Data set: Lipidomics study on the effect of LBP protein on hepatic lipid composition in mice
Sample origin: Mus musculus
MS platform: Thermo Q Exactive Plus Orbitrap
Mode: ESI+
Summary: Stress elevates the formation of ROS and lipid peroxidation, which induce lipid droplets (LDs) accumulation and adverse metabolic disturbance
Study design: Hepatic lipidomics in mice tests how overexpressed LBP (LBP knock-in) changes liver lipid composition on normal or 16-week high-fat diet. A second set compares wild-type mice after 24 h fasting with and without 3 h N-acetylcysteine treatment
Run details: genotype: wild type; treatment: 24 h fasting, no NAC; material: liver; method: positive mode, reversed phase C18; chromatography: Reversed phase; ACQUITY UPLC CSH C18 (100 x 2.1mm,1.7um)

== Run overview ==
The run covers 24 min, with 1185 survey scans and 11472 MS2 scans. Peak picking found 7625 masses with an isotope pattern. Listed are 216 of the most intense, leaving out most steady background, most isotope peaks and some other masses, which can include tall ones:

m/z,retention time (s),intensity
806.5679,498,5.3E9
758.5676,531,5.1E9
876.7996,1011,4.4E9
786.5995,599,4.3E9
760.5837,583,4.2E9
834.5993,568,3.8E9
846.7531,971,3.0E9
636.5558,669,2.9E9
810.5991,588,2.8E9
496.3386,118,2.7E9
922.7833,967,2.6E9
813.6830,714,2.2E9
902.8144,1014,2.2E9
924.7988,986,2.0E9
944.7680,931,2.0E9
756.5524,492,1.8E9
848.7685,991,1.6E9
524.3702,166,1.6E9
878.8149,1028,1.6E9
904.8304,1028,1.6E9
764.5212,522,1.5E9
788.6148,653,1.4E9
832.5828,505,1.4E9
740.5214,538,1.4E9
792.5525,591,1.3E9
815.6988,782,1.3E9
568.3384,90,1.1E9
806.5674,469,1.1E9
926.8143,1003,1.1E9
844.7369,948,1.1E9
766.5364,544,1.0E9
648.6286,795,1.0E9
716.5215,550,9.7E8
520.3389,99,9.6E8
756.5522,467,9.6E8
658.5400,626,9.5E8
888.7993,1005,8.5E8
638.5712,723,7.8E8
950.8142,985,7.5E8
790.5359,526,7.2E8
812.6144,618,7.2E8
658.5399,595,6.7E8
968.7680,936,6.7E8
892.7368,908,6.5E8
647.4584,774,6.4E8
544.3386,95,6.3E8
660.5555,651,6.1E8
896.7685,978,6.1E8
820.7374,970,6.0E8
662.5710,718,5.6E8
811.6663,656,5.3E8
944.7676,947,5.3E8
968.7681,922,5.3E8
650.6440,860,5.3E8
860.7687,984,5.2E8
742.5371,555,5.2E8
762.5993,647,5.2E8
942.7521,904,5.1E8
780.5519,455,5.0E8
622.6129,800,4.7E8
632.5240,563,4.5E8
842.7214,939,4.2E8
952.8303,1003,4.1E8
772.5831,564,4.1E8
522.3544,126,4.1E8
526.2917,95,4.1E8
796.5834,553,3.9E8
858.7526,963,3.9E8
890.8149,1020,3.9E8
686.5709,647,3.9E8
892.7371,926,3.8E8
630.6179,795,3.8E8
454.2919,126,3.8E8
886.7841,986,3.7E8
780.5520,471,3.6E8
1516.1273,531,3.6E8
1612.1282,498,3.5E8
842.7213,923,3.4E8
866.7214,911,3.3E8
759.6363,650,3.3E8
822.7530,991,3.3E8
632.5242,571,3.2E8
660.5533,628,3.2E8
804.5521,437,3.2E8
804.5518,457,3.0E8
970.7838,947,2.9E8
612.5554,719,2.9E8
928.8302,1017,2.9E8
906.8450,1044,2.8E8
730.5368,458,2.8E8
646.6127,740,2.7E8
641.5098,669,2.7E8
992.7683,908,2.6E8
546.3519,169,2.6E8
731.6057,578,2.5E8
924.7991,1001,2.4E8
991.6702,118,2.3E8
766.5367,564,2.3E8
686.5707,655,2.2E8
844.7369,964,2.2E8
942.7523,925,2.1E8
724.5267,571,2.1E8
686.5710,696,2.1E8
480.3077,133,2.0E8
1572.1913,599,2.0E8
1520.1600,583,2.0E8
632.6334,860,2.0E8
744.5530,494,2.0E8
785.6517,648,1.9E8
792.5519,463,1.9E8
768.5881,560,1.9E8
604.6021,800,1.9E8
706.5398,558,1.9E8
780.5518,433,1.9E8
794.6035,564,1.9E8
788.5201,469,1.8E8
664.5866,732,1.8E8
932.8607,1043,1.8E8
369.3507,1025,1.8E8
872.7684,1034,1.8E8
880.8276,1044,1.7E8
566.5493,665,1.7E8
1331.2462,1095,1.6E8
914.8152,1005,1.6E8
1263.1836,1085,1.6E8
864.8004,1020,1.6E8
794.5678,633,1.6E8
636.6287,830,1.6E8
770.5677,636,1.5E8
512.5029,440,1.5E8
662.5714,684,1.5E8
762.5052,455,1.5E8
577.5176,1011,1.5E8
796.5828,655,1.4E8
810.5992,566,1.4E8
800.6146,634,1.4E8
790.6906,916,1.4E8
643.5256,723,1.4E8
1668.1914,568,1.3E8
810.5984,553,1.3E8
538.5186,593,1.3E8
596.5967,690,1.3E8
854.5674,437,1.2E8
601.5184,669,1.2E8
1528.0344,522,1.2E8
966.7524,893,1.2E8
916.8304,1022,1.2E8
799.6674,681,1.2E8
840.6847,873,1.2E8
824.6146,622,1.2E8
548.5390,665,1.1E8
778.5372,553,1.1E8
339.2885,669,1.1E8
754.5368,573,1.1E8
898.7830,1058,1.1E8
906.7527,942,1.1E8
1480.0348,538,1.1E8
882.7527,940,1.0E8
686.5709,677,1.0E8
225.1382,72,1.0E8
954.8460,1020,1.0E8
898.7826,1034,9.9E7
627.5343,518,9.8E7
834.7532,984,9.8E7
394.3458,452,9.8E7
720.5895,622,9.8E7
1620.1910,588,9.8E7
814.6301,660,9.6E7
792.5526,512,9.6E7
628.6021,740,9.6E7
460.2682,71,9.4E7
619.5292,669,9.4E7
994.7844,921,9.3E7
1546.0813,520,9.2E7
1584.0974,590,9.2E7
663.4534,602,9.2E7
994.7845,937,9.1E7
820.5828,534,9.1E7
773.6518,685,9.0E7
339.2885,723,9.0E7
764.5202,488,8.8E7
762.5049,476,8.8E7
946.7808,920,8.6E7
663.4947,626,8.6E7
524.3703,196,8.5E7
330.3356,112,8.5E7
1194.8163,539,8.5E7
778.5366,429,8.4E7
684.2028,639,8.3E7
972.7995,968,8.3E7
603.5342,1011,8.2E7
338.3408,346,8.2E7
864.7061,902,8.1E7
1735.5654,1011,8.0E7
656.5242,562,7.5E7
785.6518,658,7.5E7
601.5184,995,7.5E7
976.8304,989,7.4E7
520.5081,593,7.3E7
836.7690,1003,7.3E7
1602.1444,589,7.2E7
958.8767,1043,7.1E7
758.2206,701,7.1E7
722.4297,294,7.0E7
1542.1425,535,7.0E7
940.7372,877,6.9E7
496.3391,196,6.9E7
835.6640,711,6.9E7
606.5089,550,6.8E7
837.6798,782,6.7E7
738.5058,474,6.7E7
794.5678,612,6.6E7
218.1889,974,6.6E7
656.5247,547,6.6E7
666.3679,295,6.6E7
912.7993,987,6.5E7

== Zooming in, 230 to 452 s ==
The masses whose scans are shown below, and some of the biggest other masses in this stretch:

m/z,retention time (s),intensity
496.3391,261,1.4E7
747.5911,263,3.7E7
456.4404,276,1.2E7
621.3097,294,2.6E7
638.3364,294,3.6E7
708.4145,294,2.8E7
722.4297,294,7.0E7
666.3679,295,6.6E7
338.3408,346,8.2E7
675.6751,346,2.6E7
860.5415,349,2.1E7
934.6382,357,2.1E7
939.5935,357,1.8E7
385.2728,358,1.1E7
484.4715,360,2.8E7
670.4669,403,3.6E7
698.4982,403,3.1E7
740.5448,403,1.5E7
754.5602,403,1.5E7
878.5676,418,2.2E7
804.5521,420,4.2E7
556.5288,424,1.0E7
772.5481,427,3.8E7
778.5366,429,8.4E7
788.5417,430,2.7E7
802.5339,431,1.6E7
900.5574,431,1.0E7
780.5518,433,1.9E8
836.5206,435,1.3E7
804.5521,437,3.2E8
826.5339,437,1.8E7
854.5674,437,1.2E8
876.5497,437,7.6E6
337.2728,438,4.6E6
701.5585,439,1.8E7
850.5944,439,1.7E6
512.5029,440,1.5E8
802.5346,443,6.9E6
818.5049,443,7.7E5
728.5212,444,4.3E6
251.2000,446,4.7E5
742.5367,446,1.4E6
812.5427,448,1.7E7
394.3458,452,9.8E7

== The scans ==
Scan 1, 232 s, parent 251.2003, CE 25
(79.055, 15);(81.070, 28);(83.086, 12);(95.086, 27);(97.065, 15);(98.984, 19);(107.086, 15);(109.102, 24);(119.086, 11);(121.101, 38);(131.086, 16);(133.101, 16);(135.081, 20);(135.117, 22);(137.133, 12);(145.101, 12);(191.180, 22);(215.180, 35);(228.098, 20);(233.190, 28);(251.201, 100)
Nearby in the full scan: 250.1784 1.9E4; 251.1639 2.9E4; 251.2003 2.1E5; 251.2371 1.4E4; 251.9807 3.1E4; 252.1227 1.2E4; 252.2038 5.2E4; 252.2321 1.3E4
Composition C16H27O2+; not identified further. (p = 1.00)

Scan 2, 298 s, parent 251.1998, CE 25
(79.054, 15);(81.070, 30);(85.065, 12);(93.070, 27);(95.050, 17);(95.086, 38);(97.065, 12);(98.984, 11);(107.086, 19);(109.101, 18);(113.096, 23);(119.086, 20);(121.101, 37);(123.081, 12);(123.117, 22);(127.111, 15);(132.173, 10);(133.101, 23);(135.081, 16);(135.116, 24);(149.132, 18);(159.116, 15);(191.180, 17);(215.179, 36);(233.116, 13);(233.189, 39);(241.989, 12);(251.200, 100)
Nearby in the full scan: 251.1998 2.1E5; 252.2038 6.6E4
Composition C16H27O2+; not identified further. (p = 1.00)

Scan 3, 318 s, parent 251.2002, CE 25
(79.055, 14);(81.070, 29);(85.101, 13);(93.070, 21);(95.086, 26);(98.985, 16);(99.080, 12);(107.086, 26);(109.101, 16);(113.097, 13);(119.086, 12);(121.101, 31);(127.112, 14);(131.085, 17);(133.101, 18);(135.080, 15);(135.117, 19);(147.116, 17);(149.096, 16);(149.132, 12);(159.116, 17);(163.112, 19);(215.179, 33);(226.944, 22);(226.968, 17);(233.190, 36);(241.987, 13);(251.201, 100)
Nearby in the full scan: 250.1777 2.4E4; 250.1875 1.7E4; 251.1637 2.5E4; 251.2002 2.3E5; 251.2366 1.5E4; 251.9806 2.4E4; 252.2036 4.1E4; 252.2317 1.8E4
Composition C16H27O2+; not identified further. (p = 1.00)

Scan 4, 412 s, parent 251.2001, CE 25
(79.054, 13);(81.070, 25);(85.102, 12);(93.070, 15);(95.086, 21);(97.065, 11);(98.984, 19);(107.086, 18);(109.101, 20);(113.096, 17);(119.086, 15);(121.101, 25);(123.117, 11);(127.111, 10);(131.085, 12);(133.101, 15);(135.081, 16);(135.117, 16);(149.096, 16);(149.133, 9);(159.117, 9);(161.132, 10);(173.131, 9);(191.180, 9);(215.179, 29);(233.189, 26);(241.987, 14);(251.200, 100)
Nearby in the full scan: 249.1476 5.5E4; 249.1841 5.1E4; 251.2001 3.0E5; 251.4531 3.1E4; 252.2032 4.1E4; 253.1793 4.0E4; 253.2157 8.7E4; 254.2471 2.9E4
Composition C16H27O2+; not identified further. (p = 1.00)

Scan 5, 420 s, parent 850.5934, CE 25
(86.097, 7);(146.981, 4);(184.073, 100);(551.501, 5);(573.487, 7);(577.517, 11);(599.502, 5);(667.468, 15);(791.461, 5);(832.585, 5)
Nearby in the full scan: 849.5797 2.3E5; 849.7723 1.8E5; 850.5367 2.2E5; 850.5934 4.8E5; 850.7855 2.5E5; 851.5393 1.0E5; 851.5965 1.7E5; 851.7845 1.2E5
C48H85NO9P+; most likely C48H84NO9P as [M+H]+. No structure assigned. (p = 0.85) Likely class: Glycerophospholipids.

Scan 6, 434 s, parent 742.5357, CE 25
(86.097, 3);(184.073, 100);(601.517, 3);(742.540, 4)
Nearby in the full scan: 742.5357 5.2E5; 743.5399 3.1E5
Composition C41H77NO8P+; not identified further. (p = 1.00)

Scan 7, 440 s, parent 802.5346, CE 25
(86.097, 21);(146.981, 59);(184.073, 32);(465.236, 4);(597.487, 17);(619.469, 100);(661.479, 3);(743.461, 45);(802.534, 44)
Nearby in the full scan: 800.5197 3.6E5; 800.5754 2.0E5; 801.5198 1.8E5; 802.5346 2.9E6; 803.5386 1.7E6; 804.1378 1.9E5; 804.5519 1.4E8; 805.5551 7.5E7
C44H78NNaO8P+; most likely C44H78NO8P as [M+Na]+. No structure assigned. (p = 0.96) Likely class: Glycerophospholipids.

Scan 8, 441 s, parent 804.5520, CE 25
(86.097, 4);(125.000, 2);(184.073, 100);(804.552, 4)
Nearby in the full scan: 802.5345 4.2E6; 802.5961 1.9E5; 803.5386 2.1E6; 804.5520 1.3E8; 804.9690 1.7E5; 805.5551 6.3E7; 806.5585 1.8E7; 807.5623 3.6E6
C46H79NO8P+; most likely C46H78NO8P as [M+H]+. No structure assigned. (p = 0.98) Likely class: Glycerophospholipids.

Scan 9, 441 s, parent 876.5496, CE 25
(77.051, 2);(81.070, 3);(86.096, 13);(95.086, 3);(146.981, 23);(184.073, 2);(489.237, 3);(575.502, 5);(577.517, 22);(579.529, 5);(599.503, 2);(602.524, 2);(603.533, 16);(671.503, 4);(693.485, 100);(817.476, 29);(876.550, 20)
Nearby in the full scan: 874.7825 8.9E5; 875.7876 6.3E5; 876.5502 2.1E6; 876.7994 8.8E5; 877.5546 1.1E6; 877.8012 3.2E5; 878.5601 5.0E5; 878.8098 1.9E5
Lipid PC 42:10 (C50H80NO8P, [M+Na]+); chains and positions are not fixed. (p = 0.92)

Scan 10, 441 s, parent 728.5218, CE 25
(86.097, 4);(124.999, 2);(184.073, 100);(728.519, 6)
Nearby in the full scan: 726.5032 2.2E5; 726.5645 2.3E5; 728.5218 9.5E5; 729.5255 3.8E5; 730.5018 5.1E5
Lipid PC 32:3 (C40H74NO8P, [M+H]+); chains and positions are not fixed. (p = 0.97)

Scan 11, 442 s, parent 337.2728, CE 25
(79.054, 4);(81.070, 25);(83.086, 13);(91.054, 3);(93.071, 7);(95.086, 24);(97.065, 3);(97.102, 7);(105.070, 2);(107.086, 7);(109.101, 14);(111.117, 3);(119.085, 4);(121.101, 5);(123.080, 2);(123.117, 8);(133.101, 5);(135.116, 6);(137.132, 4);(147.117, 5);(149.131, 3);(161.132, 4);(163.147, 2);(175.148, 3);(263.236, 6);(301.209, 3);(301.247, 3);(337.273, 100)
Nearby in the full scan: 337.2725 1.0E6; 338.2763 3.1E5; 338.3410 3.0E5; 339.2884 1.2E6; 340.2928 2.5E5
Composition C21H37O3+; not identified further. (p = 1.00)

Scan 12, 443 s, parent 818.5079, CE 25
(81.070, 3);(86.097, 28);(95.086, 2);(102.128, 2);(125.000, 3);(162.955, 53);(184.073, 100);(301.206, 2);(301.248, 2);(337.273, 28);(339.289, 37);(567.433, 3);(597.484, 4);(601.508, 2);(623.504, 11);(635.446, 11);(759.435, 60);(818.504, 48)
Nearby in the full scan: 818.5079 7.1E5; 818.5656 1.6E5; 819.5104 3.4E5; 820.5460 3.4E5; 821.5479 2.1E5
Lipid PC 36:5 (C44H78NO8P, [M+K]+); chains and positions are not fixed. This ion alone may not settle the call. (p = 0.90)

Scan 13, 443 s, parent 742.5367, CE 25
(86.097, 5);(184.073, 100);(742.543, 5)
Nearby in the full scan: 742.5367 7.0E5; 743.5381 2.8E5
Composition C41H77NO8P+; not identified further. (p = 1.00)

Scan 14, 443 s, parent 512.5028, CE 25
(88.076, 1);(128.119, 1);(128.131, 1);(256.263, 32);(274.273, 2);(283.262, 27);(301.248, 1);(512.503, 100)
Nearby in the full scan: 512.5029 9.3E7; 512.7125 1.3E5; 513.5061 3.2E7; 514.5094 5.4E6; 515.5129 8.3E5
Composition C32H66NO3+; not identified further. (p = 0.99)

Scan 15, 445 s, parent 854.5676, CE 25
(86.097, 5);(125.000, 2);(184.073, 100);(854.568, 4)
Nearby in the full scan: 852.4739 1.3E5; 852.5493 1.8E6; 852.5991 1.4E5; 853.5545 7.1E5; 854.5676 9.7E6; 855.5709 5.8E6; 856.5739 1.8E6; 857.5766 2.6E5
Elutes with scan 9, and the two masses fit one molecule, C50H80NO8P, as [M+Na]+ there and [M+H]+ here. Lipid PC 42:10 (C50H80NO8P, [M+H]+); chains and positions are not fixed. (p = 0.98)

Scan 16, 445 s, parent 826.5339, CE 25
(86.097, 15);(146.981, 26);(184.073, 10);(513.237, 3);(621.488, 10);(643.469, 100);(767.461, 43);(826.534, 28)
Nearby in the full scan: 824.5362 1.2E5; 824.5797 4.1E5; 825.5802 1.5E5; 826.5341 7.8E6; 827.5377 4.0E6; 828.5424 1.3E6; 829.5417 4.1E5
Elutes with scan 8, and the two masses fit one molecule, C46H78NO8P, as [M+H]+ there and [M+Na]+ here. The ion is then C46H78NNaO8P+.

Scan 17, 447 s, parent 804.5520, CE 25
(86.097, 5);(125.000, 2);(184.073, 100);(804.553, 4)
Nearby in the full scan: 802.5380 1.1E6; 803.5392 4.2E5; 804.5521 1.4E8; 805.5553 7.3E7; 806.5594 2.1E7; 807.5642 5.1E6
C46H79NO8P+; most likely C46H78NO8P as [M+H]+. No structure assigned. (p = 0.98) Likely class: Glycerophospholipids.

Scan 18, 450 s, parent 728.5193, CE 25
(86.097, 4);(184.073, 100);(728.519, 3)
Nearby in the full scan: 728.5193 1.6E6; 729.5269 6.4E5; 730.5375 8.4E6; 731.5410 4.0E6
Level 3: PC 32:3 | C40H74NO8P | [M+H]+.

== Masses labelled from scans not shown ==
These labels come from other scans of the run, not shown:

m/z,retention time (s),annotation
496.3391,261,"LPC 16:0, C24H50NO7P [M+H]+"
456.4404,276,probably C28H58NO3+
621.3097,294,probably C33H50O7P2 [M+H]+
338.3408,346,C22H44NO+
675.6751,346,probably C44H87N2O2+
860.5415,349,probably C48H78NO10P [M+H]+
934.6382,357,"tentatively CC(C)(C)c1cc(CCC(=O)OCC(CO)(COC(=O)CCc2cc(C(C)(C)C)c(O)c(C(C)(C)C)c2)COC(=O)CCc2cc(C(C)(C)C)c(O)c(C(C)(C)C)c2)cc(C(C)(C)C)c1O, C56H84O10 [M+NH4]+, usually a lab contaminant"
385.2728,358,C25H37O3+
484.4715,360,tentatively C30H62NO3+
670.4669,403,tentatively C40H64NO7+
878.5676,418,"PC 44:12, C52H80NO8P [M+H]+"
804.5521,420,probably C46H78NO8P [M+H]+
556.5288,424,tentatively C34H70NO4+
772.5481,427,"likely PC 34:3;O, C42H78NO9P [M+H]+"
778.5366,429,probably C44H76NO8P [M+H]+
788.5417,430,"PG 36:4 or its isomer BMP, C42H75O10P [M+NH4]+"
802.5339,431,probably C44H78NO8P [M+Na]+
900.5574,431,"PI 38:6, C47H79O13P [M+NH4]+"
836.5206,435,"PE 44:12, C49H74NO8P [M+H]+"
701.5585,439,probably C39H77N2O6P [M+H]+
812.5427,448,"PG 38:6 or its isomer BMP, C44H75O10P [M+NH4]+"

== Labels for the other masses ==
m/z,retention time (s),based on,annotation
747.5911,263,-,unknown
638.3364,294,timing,probably [M+NH4]+ of the molecule that gives 621.3097 (C33H50O7P2)
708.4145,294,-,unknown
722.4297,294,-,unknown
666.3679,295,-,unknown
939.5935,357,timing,"probably [M+Na]+ of the molecule that gives 934.6382 (C56H84O10), usually a lab contaminant"
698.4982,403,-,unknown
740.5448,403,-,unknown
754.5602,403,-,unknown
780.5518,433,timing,probably [M+H]+ of the molecule that gives 802.5339 (C44H78NO8P)
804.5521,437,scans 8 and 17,probably C46H78NO8P [M+H]+
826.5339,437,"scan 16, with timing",probably [M+Na]+ of the molecule that gives 804.5521 (C46H78NO8P)
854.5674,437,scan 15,"PC 42:10, C50H80NO8P [M+H]+"
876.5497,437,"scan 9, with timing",probably [M+Na]+ of the molecule that gives 854.5674 (PC 42:10)
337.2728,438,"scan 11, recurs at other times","C21H37O3+ (perhaps background, or a peak's tail)"
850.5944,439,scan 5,probably C48H84NO9P [M+H]+
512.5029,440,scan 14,C32H66NO3+
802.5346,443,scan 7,probably C44H78NO8P [M+Na]+
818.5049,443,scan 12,"likely PC 36:5, C44H78NO8P [M+K]+"
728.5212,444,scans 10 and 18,"PC 32:3, C40H74NO8P [M+H]+"
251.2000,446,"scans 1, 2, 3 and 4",C16H27O2+
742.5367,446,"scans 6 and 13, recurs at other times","C41H77NO8P+ (perhaps background, or a peak's tail)"
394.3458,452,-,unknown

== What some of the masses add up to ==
- At 294 s, 2 masses probably come from one molecule, C33H50O7P2: 621.3097 [M+H]+ and 638.3364 [M+NH4]+.
- At 357 s, 2 masses probably come from one molecule, tentatively CC(C)(C)c1cc(CCC(=O)OCC(CO)(COC(=O)CCc2cc(C(C)(C)C)c(O)c(C(C)(C)C)c2)COC(=O)CCc2cc(C(C)(C)C)c(O)c(C(C)(C)C)c2)cc(C(C)(C)C)c1O (C56H84O10), usually a lab contaminant: 934.6382 [M+NH4]+ and 939.5935 [M+Na]+.
- At 431 s, 2 masses probably come from one molecule, C44H78NO8P: 802.5339 [M+Na]+ and 780.5518 [M+H]+.
- At 437 s, 2 masses probably come from one molecule, PC 42:10 (C50H80NO8P): 854.5674 [M+H]+ and 876.5497 [M+Na]+.
- At 437 s, 2 masses probably come from one molecule, C46H78NO8P: 804.5521 [M+H]+ and 826.5339 [M+Na]+.